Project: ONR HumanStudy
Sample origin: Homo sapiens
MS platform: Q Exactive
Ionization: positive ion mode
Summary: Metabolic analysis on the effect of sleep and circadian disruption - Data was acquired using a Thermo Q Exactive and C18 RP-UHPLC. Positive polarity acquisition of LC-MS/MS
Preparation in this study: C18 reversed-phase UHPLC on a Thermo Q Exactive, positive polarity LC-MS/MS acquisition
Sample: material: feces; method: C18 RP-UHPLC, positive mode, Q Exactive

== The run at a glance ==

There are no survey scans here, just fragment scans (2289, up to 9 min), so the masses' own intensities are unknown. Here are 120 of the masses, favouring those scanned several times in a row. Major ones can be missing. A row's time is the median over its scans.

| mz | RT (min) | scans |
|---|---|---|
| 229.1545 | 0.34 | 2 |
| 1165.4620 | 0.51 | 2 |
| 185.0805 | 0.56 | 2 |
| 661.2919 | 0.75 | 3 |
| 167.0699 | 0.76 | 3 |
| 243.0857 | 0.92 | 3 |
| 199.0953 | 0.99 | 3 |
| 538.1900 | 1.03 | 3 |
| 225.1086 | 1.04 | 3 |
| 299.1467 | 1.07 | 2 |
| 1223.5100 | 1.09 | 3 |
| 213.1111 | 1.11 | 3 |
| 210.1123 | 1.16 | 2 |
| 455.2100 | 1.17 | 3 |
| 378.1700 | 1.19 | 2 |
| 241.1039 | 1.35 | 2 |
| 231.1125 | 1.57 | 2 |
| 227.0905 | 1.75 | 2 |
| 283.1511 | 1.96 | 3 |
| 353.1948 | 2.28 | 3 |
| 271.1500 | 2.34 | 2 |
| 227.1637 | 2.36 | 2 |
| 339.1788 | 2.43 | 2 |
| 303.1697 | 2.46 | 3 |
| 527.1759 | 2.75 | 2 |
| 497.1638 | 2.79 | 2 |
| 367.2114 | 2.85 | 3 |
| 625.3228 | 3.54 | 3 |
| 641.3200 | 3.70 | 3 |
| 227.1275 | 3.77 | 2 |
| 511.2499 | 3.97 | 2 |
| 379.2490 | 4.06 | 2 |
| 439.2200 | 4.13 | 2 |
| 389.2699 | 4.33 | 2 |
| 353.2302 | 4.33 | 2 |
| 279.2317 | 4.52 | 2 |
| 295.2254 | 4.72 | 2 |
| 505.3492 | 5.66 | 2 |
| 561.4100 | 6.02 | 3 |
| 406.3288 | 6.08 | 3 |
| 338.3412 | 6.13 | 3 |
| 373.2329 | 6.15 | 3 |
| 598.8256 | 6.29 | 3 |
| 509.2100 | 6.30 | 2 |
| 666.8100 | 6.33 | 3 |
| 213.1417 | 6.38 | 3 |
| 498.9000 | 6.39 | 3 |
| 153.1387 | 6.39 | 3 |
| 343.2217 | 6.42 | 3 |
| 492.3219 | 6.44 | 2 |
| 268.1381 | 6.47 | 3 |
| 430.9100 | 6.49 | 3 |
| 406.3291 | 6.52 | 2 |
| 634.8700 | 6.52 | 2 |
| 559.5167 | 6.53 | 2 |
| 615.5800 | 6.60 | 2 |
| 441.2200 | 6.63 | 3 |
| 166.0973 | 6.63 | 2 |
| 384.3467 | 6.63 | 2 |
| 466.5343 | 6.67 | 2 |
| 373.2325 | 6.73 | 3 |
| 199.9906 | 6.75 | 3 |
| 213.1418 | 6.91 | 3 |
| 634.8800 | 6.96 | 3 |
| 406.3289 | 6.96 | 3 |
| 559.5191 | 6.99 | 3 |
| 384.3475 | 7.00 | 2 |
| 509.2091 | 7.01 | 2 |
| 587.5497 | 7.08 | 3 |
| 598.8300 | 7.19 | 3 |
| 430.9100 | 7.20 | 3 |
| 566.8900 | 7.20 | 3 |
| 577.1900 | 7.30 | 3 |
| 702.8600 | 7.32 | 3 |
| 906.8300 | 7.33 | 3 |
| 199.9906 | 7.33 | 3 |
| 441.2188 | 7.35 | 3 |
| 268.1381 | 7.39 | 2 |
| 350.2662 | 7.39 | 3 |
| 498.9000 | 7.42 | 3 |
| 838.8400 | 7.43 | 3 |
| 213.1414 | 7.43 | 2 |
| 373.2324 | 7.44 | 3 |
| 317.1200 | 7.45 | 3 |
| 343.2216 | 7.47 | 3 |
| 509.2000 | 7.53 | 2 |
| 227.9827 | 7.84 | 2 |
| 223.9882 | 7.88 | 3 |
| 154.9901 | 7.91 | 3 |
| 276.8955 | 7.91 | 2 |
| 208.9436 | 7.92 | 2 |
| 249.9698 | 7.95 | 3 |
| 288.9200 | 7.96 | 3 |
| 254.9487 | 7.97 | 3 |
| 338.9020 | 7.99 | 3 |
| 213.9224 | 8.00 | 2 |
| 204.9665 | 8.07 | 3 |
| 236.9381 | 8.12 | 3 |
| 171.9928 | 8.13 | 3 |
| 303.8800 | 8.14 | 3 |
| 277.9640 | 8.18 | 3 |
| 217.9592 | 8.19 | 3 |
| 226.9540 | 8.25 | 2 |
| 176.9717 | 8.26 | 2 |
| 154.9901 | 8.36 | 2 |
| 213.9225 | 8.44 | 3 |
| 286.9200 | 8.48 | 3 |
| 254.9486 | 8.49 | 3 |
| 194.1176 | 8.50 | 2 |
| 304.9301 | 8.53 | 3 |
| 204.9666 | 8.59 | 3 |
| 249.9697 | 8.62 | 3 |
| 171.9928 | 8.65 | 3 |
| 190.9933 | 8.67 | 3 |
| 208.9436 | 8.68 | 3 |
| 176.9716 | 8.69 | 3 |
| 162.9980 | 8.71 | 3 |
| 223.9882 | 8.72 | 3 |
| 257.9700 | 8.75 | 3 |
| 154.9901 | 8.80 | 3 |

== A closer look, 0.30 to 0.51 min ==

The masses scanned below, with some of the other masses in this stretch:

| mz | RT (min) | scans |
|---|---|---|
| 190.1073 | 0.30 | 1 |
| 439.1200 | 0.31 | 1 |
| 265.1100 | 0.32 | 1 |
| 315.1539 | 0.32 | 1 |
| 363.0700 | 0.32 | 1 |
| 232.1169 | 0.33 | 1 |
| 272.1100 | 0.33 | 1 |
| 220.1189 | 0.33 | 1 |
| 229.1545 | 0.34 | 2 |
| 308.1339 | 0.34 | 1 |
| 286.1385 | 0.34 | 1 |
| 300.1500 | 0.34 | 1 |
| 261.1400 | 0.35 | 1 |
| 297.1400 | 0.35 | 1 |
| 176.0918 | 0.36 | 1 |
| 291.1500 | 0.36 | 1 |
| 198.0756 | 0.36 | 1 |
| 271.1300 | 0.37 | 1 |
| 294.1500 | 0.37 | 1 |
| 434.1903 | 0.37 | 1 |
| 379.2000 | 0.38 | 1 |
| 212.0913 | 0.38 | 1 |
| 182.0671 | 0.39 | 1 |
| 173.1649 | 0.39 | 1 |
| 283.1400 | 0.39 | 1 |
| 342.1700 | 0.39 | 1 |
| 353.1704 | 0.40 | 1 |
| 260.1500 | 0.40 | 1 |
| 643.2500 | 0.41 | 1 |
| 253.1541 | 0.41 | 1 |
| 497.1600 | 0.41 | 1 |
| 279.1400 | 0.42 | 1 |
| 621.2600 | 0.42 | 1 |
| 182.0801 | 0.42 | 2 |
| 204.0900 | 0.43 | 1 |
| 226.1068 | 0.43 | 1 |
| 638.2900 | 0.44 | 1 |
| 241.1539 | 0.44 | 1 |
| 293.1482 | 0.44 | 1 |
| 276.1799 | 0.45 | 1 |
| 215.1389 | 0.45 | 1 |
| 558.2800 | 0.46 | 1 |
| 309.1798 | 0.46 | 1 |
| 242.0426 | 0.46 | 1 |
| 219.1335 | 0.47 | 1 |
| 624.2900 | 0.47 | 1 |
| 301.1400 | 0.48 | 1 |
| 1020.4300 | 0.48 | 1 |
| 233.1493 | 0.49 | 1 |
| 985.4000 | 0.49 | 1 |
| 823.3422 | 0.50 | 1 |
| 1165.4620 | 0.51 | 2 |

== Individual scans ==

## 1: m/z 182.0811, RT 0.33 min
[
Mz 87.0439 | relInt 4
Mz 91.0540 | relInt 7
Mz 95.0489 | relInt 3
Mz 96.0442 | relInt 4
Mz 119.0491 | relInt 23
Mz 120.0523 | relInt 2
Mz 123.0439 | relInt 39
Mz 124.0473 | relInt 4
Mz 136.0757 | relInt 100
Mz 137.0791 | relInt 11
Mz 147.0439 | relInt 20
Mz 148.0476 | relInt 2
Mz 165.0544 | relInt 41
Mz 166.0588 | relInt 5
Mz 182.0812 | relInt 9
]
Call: Tyrosine, C9H11NO3, [M+H]+, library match (level 2). SMILES NC(Cc1ccc(O)cc1)C(=O)O. Compound class: Organic acids and derivatives / Carboxylic acids and derivatives.
Assigned peaks: 182.0812 = C9H12NO3+ (precursor); 165.0544 = C9H9O3+ (NH3 lost); 147.0439 = C9H7O2+ (H2O + NH3 lost); 136.0757 = C8H10NO+ (CH2O2 lost); 123.0439 = C7H7O2+ (C2H5NO lost); 119.0491 = C8H7O+ (CH5NO2 lost); 95.0489 = C6H7O+ (C3H5NO2 lost); 91.0540 = C7H7+ (C2H5NO3 lost)

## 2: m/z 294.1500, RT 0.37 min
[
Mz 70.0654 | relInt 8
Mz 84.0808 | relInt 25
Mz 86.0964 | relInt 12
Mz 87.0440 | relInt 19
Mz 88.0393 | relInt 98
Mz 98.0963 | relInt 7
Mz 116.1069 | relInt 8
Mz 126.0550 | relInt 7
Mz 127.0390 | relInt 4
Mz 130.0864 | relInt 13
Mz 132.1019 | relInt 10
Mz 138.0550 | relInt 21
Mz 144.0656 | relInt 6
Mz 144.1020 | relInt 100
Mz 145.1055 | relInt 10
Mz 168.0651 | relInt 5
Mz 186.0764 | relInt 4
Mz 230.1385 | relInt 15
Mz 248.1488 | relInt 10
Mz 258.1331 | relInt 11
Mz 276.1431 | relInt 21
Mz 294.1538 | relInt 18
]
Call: Tentative formulas, best first: C19H20NO2+, score 0.56. Top candidate: [M+H]+ of C19H19NO2. If C19H20NO2+: assigned ions: 144.1020 C7H14NO2+, 138.0550 C7H8NO2+, 130.0864 C6H12NO2+, 126.0550 C6H8NO2+, 98.0963 C6H12N+, 88.0393 C3H6NO2+, 87.0440 C4H7O2+, 86.0964 C5H12N+, 84.0808 C5H10N+, 70.0654 C4H8N+.

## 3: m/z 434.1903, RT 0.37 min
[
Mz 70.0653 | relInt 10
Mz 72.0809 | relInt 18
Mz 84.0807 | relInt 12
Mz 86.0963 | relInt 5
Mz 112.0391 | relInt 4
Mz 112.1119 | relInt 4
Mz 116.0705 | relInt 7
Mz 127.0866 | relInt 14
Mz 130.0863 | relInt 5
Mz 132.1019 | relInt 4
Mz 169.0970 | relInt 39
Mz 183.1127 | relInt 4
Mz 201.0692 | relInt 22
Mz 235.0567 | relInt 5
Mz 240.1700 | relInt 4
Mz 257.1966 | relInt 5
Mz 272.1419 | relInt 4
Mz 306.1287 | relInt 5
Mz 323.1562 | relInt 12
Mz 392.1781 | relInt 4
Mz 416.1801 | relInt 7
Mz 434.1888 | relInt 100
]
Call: Ion C17H32N5O4S2+, likely [M+H]+ of C17H31N5O4S2; structure open. Likely class: Carboxylic acids and derivatives.
Assigned peaks: 434.1888 = C17H32N5O4S2+ (precursor); 416.1801 = C17H30N5O3S2+ (H2O lost); 392.1781 = C15H30N5O3S2+ (C2H2O lost); 323.1562 = C12H27N4O2S2+ (C5H5NO2 lost); 272.1419 = C12H22N3O2S+ (C5H10N2O2S lost); 257.1966 = C12H25N4O2+ (C5H7NO2S2 lost); 240.1700 = C12H22N3O2+ (C5H10N2O2S2 lost); 183.1127 = C9H15N2O2+; 169.0970 = C8H13N2O2+; 132.1019 = C6H14NO2+; 130.0863 = C6H12NO2+; 127.0866 = C6H11N2O+; 116.0705 = C5H10NO2+; 112.1119 = C7H14N+; 112.0391 = C5H6NO2+; 86.0963 = C5H12N+; 84.0807 = C5H10N+; 72.0809 = C4H10N+; 70.0653 = C4H8N+

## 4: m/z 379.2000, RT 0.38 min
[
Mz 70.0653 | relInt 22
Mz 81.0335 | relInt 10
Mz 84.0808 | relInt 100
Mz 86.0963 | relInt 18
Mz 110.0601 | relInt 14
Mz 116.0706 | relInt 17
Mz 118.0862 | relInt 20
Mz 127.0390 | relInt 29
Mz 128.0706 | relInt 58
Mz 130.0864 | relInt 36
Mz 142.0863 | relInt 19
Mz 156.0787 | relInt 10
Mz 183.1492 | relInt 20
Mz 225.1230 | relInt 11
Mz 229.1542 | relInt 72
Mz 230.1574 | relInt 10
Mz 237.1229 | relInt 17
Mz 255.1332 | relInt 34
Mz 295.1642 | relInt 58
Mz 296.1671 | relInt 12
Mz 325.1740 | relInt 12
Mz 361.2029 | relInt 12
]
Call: By mass alone: 118.0862 C5H12NO2+, 116.0706 C5H10NO2+, 86.0963 C5H12N+, 84.0808 C5H10N+, 70.0653 C4H8N+.

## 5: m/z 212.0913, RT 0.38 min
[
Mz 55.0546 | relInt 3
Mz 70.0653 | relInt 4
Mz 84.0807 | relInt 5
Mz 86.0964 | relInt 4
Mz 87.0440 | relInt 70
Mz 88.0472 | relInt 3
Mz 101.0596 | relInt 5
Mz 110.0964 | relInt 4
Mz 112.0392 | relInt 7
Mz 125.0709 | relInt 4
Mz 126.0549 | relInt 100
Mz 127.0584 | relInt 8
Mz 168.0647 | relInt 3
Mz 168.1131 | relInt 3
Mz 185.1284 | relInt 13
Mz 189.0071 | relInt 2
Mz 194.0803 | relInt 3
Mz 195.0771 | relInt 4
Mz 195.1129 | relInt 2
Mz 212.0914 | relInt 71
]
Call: Ion C10H14NO4+, likely [M+H]+ of C10H13NO4; structure open.
Assigned peaks: 212.0914 = C10H14NO4+ (precursor); 126.0549 = C6H8NO2+ (C4H6O2 lost); 112.0392 = C5H6NO2+ (C5H8O2 lost); 110.0964 = C7H12N+ (C3H2O4 lost); 101.0596 = C5H9O2+ (C5H5NO2 lost); 87.0440 = C4H7O2+ (C6H7NO2 lost); 84.0807 = C5H10N+ (C5H4O4 lost); 70.0653 = C4H8N+ (C6H6O4 lost)
Possible structures for C10H13NO4 [M+H]+ (probability): 4-(3-hydroxy-2-methyl-4-oxo-1-pyridinyl)butanoic acid, Cc1c(O)c(=O)ccn1CCCC(=O)O (0.12); 4-[5-hydroxy-2-(hydroxymethyl)pyridin-1-ium-1-yl]butanoate, O=C([O-])CCC[n+]1cc(O)ccc1CO (0.04); other (0.84)

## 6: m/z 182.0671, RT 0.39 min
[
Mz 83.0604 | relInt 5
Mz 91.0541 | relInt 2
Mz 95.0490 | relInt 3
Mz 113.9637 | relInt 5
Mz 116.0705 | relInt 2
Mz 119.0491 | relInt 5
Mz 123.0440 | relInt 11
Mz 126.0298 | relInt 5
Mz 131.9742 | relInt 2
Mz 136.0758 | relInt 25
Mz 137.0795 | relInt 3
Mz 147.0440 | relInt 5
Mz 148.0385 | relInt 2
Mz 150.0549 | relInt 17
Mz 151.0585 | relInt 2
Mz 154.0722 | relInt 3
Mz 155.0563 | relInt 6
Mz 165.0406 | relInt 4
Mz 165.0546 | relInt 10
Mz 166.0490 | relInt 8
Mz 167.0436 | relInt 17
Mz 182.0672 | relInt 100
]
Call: Best ion formula, uncertain: C6H8N5O2+. This scan alone may not settle the call.

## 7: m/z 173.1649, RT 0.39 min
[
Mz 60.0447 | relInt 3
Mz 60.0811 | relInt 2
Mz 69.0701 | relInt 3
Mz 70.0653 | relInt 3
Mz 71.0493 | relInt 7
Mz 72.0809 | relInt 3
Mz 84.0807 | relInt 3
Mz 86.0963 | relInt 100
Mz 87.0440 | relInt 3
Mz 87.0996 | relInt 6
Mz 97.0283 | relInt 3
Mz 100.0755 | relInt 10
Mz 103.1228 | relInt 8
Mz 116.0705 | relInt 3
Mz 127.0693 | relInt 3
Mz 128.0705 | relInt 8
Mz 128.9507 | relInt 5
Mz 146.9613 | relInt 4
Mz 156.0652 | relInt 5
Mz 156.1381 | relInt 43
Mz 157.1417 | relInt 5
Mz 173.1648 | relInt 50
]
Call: Ion C9H21N2O+, likely [M+H]+ of C9H20N2O; structure open. Likely class: Carboximidic acids and derivatives.
Assigned peaks: 173.1648 = C9H21N2O+ (precursor); 156.1381 = C9H18NO+ (NH3 lost); 103.1228 = C5H15N2+ (C4H6O lost); 100.0755 = C5H10NO+ (C4H11N lost); 86.0963 = C5H12N+ (C4H9NO lost); 71.0493 = C4H7O+ (C5H14N2 lost)
Possible structures for C9H20N2O [M+H]+ (probability): N-(5-aminopentyl)butanamide, CCCC(=O)NCCCCCN (in silico) (0.11); N-(5-aminopentyl)-2-methylpropanamide, CC(C)C(=O)NCCCCCN (0.05); other (0.84)

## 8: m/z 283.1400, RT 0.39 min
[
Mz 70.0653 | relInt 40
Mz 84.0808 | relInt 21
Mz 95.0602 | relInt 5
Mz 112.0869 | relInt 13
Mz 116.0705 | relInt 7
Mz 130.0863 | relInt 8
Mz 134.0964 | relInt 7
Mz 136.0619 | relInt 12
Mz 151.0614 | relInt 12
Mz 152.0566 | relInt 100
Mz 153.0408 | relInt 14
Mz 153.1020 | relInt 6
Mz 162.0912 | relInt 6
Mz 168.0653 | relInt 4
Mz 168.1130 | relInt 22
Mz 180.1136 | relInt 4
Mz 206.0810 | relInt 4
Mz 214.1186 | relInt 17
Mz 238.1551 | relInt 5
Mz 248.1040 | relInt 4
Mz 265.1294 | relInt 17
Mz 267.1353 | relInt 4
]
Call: Best ion formula, uncertain: C12H19N4O4+.
Assigned peaks: 265.1294 = C12H17N4O3+ (H2O lost); 248.1040 = C12H14N3O3+ (H2O + NH3 lost); 214.1186 = C9H16N3O3+ (C3H3NO lost); 168.1130 = C8H14N3O+ (C4H5NO3 lost); 162.0912 = C10H12NO+ (C2H7N3O3 lost); 153.1020 = C8H13N2O+ (C4H6N2O3 lost); 153.0408 = C5H5N4O2+ (C7H14O2 lost); 151.0614 = C6H7N4O+ (C6H12O3 lost); 134.0964 = C9H12N+ (C3H7N3O4 lost); 130.0863 = C6H12NO2+ (C6H7N3O2 lost); 116.0705 = C5H10NO2+ (C7H9N3O2 lost); 112.0869 = C5H10N3+ (C7H9NO4 lost); 95.0602 = C5H7N2+ (C7H12N2O4 lost); 84.0808 = C5H10N+ (C7H9N3O4 lost); 70.0653 = C4H8N+

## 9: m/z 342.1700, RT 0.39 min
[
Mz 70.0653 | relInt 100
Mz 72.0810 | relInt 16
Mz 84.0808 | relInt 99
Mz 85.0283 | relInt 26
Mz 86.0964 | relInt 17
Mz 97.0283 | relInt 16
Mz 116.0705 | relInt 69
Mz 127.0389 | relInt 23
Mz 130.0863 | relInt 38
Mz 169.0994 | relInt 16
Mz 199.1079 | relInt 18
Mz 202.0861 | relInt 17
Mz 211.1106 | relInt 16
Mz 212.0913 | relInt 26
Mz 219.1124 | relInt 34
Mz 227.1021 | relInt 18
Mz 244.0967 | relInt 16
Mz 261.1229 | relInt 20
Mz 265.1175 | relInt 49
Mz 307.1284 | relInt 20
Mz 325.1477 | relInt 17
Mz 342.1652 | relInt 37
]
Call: By mass alone: 116.0705 C5H10NO2+, 86.0964 C5H12N+, 85.0283 C4H5O2+, 84.0808 C5H10N+, 72.0810 C4H10N+, 70.0653 C4H8N+.

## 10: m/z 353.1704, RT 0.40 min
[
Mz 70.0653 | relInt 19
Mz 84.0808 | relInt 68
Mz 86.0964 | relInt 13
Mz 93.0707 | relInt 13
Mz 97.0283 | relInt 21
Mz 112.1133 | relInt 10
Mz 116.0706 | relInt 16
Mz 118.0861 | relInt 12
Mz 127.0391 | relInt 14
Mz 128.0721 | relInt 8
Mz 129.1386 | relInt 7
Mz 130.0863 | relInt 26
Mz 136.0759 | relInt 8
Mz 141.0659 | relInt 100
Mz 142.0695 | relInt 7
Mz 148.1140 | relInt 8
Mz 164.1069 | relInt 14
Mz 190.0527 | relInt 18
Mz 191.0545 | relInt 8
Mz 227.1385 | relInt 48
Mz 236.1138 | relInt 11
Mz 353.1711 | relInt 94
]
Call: Tentative formulas, best first: C17H25N2O6+, score 0.65. Top candidate: [M+H]+ of C17H24N2O6. If C17H25N2O6+: peaks explained: 236.1138 C9H18NO6+, 227.1385 C11H19N2O3+, 164.1069 C10H14NO+, 141.0659 C6H9N2O2+, 136.0759 C8H10NO+, 130.0863 C6H12NO2+, 129.1386 C7H17N2+, 127.0391 C6H7O3+, 118.0861 C5H12NO2+, 116.0706 C5H10NO2+, 97.0283 C5H5O2+, 93.0707 C7H9+, 86.0964 C5H12N+, 84.0808 C5H10N+, 70.0653 C4H8N+.

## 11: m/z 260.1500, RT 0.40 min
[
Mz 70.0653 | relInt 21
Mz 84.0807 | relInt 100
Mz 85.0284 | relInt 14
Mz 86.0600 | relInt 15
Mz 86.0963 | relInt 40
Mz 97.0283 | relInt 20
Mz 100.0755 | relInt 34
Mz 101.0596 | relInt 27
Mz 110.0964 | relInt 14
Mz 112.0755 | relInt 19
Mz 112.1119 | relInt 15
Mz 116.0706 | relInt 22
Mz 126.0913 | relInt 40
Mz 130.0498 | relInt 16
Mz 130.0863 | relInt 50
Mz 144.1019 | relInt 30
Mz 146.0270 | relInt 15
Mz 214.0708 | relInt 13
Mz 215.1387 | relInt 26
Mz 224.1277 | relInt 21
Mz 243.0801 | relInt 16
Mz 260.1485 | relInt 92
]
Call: Ion C12H22NO5+, likely [M+H]+ of C12H21NO5; structure open.
Assigned peaks: 260.1485 = C12H22NO5+ (precursor); 224.1277 = C12H18NO3+ (2 H2O lost); 144.1019 = C7H14NO2+ (C5H8O3 lost); 130.0863 = C6H12NO2+ (C6H10O3 lost); 130.0498 = C5H8NO3+ (C7H14O2 lost); 126.0913 = C7H12NO+ (C5H10O4 lost); 116.0706 = C5H10NO2+ (C7H12O3 lost); 112.1119 = C7H14N+ (C5H8O5 lost); 112.0755 = C6H10NO+ (C6H12O4 lost); 110.0964 = C7H12N+ (C5H10O5 lost); 101.0596 = C5H9O2+ (C7H13NO3 lost); 100.0755 = C5H10NO+ (C7H12O4 lost); 97.0283 = C5H5O2+ (C7H17NO3 lost); 86.0963 = C5H12N+ (C7H10O5 lost); 86.0600 = C4H8NO+ (C8H14O4 lost); 85.0284 = C4H5O2+ (C8H17NO3 lost); 84.0807 = C5H10N+ (C7H12O5 lost); 70.0653 = C4H8N+ (C8H14O5 lost)

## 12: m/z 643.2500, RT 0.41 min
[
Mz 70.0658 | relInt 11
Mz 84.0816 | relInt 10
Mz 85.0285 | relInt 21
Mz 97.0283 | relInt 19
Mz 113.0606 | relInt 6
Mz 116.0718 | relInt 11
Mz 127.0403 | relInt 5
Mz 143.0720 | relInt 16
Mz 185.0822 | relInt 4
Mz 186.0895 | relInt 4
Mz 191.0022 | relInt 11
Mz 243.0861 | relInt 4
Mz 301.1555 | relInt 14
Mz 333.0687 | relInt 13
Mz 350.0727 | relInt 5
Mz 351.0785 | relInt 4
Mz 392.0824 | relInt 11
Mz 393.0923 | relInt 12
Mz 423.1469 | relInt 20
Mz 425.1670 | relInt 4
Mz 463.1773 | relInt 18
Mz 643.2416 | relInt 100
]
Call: By mass alone: 113.0606 C6H9O2+, 85.0285 C4H5O2+, 84.0816 C5H10N+, 70.0658 C4H8N+.

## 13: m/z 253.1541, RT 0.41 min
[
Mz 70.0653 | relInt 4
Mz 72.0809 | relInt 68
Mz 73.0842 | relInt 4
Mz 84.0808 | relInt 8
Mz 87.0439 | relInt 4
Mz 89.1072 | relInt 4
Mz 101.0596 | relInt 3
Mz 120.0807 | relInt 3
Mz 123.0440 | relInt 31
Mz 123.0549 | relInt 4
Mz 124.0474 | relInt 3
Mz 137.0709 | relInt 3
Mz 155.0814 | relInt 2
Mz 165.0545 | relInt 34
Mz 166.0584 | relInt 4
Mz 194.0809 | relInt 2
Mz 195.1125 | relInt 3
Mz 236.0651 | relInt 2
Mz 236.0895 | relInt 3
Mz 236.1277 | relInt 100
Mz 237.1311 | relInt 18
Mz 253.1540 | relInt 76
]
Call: Likely N-(4-aminobutyl)-3-(3,4-dihydroxyphenyl)propanimidic acid, NCCCCNC(=O)CCc1ccc(O)c(O)c1 (C13H20N2O3, [M+H]+). Likely class: Phenols.
Assigned peaks: 253.1540 = C13H21N2O3+ (precursor); 236.1277 = C13H18NO3+ (NH3 lost); 165.0545 = C9H9O3+ from *C(=O)CCc1ccc(O)c(O)c1; 123.0549 = C6H7N2O+ (C7H14O2 lost); 123.0440 = C7H7O2+ from *Cc1ccc(O)c(O)c1; 84.0808 = C5H10N+ (C8H11NO3 lost); 72.0809 = C4H10N+ from *CCCCN
Possible structures for C13H20N2O3 [M+H]+ (probability): N-(4-aminobutyl)-3-(3,4-dihydroxyphenyl)propanimidic acid, NCCCCNC(=O)CCc1ccc(O)c(O)c1 (0.74); other (0.26)

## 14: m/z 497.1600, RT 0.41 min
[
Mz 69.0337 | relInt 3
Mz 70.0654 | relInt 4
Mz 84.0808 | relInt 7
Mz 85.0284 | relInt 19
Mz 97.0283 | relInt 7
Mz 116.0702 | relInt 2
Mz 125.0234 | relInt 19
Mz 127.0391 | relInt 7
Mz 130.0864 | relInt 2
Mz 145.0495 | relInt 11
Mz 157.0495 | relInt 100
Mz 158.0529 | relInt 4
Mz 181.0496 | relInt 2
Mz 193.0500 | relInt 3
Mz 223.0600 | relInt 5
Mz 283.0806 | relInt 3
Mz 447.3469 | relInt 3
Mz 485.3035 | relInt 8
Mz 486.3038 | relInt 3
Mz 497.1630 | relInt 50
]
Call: By mass alone: 85.0284 C4H5O2+, 84.0808 C5H10N+. Tentative formulas, best first: C18H29N2O14+, score 0.16.

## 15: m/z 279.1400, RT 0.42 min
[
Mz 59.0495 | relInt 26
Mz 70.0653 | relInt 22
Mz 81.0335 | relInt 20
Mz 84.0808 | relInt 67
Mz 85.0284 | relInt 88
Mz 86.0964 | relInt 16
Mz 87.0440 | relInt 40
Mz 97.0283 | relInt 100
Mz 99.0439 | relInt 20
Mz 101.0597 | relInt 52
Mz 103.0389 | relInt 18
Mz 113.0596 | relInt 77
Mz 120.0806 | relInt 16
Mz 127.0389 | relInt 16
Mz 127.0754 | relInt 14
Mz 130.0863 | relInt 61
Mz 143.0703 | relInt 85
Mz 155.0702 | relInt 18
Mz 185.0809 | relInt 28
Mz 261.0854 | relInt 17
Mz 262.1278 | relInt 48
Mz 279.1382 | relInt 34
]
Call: By mass alone: 87.0440 C4H7O2+, 85.0284 C4H5O2+, 70.0653 C4H8N+, 59.0495 C3H7O+.

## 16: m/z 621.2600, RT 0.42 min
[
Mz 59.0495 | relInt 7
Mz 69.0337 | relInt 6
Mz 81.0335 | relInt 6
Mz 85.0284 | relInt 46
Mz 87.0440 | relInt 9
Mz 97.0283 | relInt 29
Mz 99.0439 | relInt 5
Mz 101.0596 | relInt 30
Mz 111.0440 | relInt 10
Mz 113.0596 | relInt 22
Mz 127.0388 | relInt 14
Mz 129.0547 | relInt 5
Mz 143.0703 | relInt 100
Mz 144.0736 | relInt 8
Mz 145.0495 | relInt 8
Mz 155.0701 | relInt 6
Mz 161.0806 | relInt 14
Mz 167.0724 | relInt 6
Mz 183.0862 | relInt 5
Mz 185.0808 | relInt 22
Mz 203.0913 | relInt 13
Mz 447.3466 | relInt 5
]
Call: Ion C24H45O18+, likely [M+H]+ of C24H44O18; structure open.
Assigned peaks: 203.0913 = C9H15O5+; 185.0808 = C9H13O4+; 183.0862 = C6H15O6+; 161.0806 = C7H13O4+; 155.0701 = C8H11O3+; 145.0495 = C6H9O4+; 143.0703 = C7H11O3+; 129.0547 = C6H9O3+; 127.0388 = C6H7O3+; 113.0596 = C6H9O2+; 111.0440 = C6H7O2+; 101.0596 = C5H9O2+; 99.0439 = C5H7O2+; 97.0283 = C5H5O2+; 87.0440 = C4H7O2+; 85.0284 = C4H5O2+; 81.0335 = C5H5O+; 69.0337 = C4H5O+; 59.0495 = C3H7O+

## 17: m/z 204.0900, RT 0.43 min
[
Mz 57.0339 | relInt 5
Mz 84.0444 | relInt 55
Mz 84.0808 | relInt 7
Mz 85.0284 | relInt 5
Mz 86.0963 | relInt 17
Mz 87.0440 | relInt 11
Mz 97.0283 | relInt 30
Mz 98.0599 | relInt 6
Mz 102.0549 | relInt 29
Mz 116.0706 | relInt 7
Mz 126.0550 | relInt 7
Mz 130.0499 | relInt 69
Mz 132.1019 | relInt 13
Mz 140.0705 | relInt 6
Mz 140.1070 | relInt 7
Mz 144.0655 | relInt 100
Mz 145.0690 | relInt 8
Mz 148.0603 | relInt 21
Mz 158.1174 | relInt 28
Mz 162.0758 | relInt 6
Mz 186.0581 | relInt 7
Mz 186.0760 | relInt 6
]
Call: By mass alone: 86.0963 C5H12N+, 84.0808 C5H10N+, 84.0444 C4H6NO+.

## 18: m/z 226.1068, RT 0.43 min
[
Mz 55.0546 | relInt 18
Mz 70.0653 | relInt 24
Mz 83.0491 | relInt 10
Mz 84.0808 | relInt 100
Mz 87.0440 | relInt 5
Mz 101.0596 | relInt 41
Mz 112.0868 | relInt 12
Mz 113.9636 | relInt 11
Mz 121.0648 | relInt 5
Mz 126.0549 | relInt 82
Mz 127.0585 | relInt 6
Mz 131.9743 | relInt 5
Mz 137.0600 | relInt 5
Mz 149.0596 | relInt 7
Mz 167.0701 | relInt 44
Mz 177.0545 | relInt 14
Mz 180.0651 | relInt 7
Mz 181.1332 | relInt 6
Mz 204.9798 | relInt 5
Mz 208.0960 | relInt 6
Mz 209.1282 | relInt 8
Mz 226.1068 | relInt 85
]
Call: Ion formula C11H16NO4+; adduct and structure open.
Assigned peaks: 226.1068 = C11H16NO4+ (precursor); 208.0960 = C11H14NO3+ (H2O lost); 180.0651 = C9H10NO3+ (C2H6O lost); 177.0545 = C10H9O3+; 167.0701 = C9H11O3+ (C2H5NO lost); 149.0596 = C9H9O2+ (C2H7NO2 lost); 137.0600 = C8H9O2+ (C3H7NO2 lost); 126.0549 = C6H8NO2+ (C5H8O2 lost); 121.0648 = C8H9O+ (C3H7NO3 lost); 101.0596 = C5H9O2+ (C6H7NO2 lost); 87.0440 = C4H7O2+ (C7H9NO2 lost); 84.0808 = C5H10N+ (C6H6O4 lost); 83.0491 = C5H7O+ (C6H9NO3 lost); 70.0653 = C4H8N+ (C7H8O4 lost); 55.0546 = C4H7+ (C7H9NO4 lost)

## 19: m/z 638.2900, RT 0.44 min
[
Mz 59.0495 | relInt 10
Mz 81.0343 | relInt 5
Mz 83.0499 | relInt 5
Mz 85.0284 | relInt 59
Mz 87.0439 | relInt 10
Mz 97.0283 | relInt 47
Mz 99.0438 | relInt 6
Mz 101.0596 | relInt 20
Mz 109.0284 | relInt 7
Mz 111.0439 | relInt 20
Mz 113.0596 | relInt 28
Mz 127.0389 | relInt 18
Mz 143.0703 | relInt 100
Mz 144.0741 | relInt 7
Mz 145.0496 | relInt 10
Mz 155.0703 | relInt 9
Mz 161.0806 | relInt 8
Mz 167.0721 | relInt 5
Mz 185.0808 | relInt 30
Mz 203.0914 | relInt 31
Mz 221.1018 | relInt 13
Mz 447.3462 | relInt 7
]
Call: Appears at about the same time as scan 16, and the two masses fit one molecule, C24H44O18, as [M+H]+ there and [M+NH4]+ here. That would make the ion C24H48NO18+.
Assigned peaks: 221.1018 = C9H17O6+; 203.0914 = C9H15O5+; 185.0808 = C9H13O4+; 161.0806 = C7H13O4+; 155.0703 = C8H11O3+; 145.0496 = C6H9O4+; 143.0703 = C7H11O3+; 127.0389 = C6H7O3+; 113.0596 = C6H9O2+; 111.0439 = C6H7O2+; 109.0284 = C6H5O2+; 101.0596 = C5H9O2+; 99.0438 = C5H7O2+; 97.0283 = C5H5O2+; 87.0439 = C4H7O2+; 85.0284 = C4H5O2+; 83.0499 = C5H7O+; 81.0343 = C5H5O+; 59.0495 = C3H7O+

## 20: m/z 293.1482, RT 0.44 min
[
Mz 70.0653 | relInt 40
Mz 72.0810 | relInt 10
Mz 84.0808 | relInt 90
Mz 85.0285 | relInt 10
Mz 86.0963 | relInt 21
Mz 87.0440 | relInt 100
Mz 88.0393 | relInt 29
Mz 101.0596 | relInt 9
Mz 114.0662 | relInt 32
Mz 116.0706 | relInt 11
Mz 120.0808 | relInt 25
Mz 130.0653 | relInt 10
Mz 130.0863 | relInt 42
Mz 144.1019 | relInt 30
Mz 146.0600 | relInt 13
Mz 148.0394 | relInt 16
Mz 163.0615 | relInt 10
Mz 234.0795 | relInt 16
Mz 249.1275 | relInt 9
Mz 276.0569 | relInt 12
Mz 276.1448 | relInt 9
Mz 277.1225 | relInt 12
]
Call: By mass alone: 130.0653 C9H8N+, 120.0808 C8H10N+, 116.0706 C5H10NO2+, 88.0393 C3H6NO2+, 87.0440 C4H7O2+, 86.0963 C5H12N+, 85.0285 C4H5O2+, 84.0808 C5H10N+, 72.0810 C4H10N+, 70.0653 C4H8N+.

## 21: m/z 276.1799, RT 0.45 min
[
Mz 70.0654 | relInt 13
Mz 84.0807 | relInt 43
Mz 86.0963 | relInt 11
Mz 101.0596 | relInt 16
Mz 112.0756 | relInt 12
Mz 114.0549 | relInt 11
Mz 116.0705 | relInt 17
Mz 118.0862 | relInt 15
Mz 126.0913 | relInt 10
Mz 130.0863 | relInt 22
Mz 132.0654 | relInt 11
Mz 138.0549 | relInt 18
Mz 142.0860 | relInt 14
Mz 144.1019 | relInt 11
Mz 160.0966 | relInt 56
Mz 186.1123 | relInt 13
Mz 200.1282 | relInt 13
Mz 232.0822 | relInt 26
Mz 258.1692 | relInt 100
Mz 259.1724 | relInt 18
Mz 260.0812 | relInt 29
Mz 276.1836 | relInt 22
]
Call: Ion C13H26NO5+, likely [M+H]+ of C13H25NO5; structure open.
Assigned peaks: 276.1836 = C13H26NO5+ (precursor); 258.1692 = C13H24NO4+ (H2O lost); 200.1282 = C10H18NO3+ (C3H8O2 lost); 186.1123 = C9H16NO3+ (C4H10O2 lost); 160.0966 = C7H14NO3+ (C6H12O2 lost); 144.1019 = C7H14NO2+ (C6H12O3 lost); 142.0860 = C7H12NO2+ (C6H14O3 lost); 138.0549 = C7H8NO2+; 132.0654 = C5H10NO3+ (C8H16O2 lost); 130.0863 = C6H12NO2+ (C7H14O3 lost); 126.0913 = C7H12NO+ (C6H14O4 lost); 118.0862 = C5H12NO2+ (C8H14O3 lost); 116.0705 = C5H10NO2+ (C8H16O3 lost); 114.0549 = C5H8NO2+ (C8H18O3 lost); 112.0756 = C6H10NO+ (C7H16O4 lost); 101.0596 = C5H9O2+ (C8H17NO3 lost); 86.0963 = C5H12N+ (C8H14O5 lost); 84.0807 = C5H10N+ (C8H16O5 lost); 70.0654 = C4H8N+

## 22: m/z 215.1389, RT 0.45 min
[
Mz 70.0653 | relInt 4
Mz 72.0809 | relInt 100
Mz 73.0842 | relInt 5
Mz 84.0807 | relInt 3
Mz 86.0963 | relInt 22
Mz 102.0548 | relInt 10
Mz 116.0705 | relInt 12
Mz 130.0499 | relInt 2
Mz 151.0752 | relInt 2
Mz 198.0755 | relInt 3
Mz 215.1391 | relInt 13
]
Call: Ion formula C10H19N2O3+; adduct and structure open. Likely class: Carboxylic acids and derivatives.
Assigned peaks: 215.1391 = C10H19N2O3+ (precursor); 116.0705 = C5H10NO2+ (C5H9NO lost); 102.0548 = C4H8NO2+ (C6H11NO lost); 86.0963 = C5H12N+ (C5H7NO3 lost); 72.0809 = C4H10N+ (C6H9NO3 lost); 70.0653 = C4H8N+ (C6H11NO3 lost)

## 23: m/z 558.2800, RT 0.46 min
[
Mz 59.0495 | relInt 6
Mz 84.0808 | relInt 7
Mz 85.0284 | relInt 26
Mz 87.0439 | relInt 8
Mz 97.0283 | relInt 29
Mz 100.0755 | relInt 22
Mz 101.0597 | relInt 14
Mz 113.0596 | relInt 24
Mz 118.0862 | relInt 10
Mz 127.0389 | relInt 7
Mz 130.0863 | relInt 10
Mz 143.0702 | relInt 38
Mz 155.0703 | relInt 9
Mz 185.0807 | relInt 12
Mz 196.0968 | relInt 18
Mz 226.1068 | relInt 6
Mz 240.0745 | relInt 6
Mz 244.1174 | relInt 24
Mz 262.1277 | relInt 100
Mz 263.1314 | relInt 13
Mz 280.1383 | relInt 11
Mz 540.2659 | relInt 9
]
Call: Tentative formulas, best first: C27H45NO9P+, score 0.53; C29H40N3O8+, score 0.24. Top candidate: [M+H]+ of C27H44NO9P. If C27H45NO9P+: fragment formulas: 262.1277 C11H20NO6+, 244.1174 C11H18NO5+, 226.1068 C11H16NO4+, 196.0968 C10H14NO3+, 185.0807 C9H13O4+, 155.0703 C8H11O3+, 143.0702 C7H11O3+, 130.0863 C6H12NO2+, 127.0389 C6H7O3+, 118.0862 C5H12NO2+, 113.0596 C6H9O2+, 101.0597 C5H9O2+, 100.0755 C5H10NO+, 97.0283 C5H5O2+, 87.0439 C4H7O2+, 85.0284 C4H5O2+, 84.0808 C5H10N+, 59.0495 C3H7O+.

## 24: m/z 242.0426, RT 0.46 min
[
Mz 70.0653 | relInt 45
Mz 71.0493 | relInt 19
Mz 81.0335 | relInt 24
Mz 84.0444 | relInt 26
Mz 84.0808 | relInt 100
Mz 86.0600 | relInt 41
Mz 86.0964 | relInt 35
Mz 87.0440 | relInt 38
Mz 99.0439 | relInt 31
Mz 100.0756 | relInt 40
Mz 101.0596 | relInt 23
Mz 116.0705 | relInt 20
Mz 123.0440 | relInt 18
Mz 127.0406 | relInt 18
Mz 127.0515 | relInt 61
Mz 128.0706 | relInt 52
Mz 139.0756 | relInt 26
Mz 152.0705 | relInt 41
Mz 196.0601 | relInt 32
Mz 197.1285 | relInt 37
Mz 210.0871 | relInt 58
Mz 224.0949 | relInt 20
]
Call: Best ion formula, uncertain: C8H13KNO5+. This ion alone may not settle the call.
Assigned peaks: 152.0705 = C8H10NO2+; 139.0756 = C8H11O2+ (H2KNO3 lost); 128.0706 = C6H10NO2+ (C2H3KO3 lost); 127.0515 = C5H12KO+ (C3HNO4 lost); 123.0440 = C7H7O2+; 116.0705 = C5H10NO2+ (C3H3KO3 lost); 101.0596 = C5H9O2+ (C3H4KNO3 lost); 100.0756 = C5H10NO+ (C3H3KO4 lost); 99.0439 = C5H7O2+ (C3H6KNO3 lost); 87.0440 = C4H7O2+ (C4H6KNO3 lost); 86.0964 = C5H12N+ (C3HKO5 lost); 86.0600 = C4H8NO+ (C4H5KO4 lost); 84.0808 = C5H10N+ (C3H3KO5 lost); 84.0444 = C4H6NO+ (C4H7KO4 lost); 81.0335 = C5H5O+ (C3H8KNO4 lost); 71.0493 = C4H7O+ (C4H6KNO4 lost); 70.0653 = C4H8N+ (C4H5KO5 lost)

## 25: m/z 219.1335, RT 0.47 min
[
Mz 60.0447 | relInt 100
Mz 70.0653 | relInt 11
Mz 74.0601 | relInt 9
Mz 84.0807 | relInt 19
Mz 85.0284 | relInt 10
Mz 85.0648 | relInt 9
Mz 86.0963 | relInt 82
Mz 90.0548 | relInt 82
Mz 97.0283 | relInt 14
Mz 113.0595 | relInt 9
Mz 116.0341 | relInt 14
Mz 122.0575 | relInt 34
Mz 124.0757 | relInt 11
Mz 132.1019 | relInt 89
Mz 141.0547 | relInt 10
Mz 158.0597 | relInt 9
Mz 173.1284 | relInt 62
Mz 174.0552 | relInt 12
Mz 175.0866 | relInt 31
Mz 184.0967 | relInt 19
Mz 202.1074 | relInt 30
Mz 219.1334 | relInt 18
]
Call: [M+H]+ of C9H18N2O4. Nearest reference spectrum Serylleucine, CC(C)CC(NC(=O)C(N)CO)C(=O)O; the fit is partial, so an isomer is as likely. The isomer Ser-Ile (CCC(C)C(NC(=O)C(N)CO)C(=O)O) fits about as well. (Carboxylic acids and derivatives).
Assigned peaks: 219.1334 = C9H19N2O4+ (precursor); 202.1074 = C9H16NO4+ (NH3 lost); 184.0967 = C9H14NO3+ (H2O + NH3 lost); 173.1284 = C8H17N2O2+ (CH2O2 lost); 132.1019 = C6H14NO2+ (C3H5NO2 lost); 90.0548 = C3H8NO2+ (C6H11NO2 lost); 86.0963 = C5H12N+ (C4H7NO4 lost); 70.0653 = C4H8N+ (C5H11NO4 lost); 60.0447 = C2H6NO+ (C7H13NO3 lost)

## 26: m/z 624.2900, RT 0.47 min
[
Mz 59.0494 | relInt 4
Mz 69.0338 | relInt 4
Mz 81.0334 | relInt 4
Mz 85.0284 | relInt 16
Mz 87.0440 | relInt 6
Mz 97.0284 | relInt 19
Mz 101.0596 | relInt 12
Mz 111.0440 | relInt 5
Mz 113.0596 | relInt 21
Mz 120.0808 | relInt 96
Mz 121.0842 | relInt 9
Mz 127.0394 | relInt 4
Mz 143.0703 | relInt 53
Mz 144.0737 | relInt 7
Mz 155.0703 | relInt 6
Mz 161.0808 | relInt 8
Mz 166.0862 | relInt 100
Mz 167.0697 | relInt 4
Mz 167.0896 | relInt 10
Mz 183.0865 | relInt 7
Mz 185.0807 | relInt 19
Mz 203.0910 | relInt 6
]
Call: By mass alone: 120.0808 C8H10N+, 87.0440 C4H7O2+, 85.0284 C4H5O2+.

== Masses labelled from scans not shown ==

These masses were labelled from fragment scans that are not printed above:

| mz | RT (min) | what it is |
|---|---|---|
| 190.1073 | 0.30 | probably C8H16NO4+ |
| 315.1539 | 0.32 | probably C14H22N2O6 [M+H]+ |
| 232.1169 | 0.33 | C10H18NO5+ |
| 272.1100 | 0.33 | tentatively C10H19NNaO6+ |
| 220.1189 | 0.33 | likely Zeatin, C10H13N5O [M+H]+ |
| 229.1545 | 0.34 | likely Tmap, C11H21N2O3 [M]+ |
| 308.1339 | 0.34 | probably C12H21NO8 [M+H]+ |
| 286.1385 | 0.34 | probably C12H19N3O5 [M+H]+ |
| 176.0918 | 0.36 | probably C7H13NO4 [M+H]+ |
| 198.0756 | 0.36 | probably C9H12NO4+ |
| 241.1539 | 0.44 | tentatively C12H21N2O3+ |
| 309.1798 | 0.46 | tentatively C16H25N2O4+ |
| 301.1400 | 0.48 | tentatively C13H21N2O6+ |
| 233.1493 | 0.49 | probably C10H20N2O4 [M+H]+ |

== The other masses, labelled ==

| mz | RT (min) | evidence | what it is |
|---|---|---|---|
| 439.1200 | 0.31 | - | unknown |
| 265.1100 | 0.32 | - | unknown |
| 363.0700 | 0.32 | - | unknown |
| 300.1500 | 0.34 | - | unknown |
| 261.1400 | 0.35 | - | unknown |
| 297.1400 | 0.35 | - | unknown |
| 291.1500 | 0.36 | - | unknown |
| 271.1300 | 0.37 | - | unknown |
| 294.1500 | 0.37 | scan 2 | unknown |
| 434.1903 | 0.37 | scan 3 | probably C17H31N5O4S2 [M+H]+ |
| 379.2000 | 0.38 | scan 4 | unknown |
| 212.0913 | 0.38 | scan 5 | probably C10H13NO4 [M+H]+ |
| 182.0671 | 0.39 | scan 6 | tentatively C6H8N5O2+ |
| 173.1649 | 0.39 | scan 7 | probably C9H20N2O [M+H]+ |
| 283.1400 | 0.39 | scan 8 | tentatively C12H19N4O4+ |
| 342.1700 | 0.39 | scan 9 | unknown |
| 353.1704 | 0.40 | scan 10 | unknown |
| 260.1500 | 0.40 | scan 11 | probably C12H21NO5 [M+H]+ |
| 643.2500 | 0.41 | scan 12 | unknown |
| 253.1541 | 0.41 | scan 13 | likely N-(4-aminobutyl)-3-(3,4-dihydroxyphenyl)propanimidic acid, C13H20N2O3 [M+H]+ |
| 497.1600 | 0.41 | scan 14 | unknown |
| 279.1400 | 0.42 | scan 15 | unknown |
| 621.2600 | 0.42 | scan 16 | probably C24H44O18 [M+H]+ |
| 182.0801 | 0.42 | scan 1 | putatively Tyrosine, C9H11NO3 [M+H]+ |
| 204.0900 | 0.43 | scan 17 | unknown |
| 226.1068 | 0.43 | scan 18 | C11H16NO4+ |
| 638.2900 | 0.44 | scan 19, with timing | probably [M+NH4]+ of the molecule that gives 621.2600 (C24H44O18) |
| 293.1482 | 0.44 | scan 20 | unknown |
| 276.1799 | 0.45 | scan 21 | probably C13H25NO5 [M+H]+ |
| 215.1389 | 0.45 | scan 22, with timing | probably [M+H-H2O]+ of the molecule that gives 233.1493 (C10H20N2O4) |
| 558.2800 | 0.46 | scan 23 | unknown |
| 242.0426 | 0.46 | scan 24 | tentatively C8H13KNO5+ |
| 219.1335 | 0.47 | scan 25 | tentatively Serylleucine or an isomer, C9H18N2O4 [M+H]+ |
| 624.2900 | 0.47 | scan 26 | unknown |
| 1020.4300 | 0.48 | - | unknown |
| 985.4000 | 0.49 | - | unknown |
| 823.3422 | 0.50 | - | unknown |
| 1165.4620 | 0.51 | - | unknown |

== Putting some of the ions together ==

- At 0.42 min, 2 masses probably come from one molecule, C24H44O18: 621.2600 [M+H]+ and 638.2900 [M+NH4]+.
- At 0.49 min, 2 masses probably come from one molecule, C10H20N2O4: 233.1493 [M+H]+ and 215.1389 [M+H-H2O]+.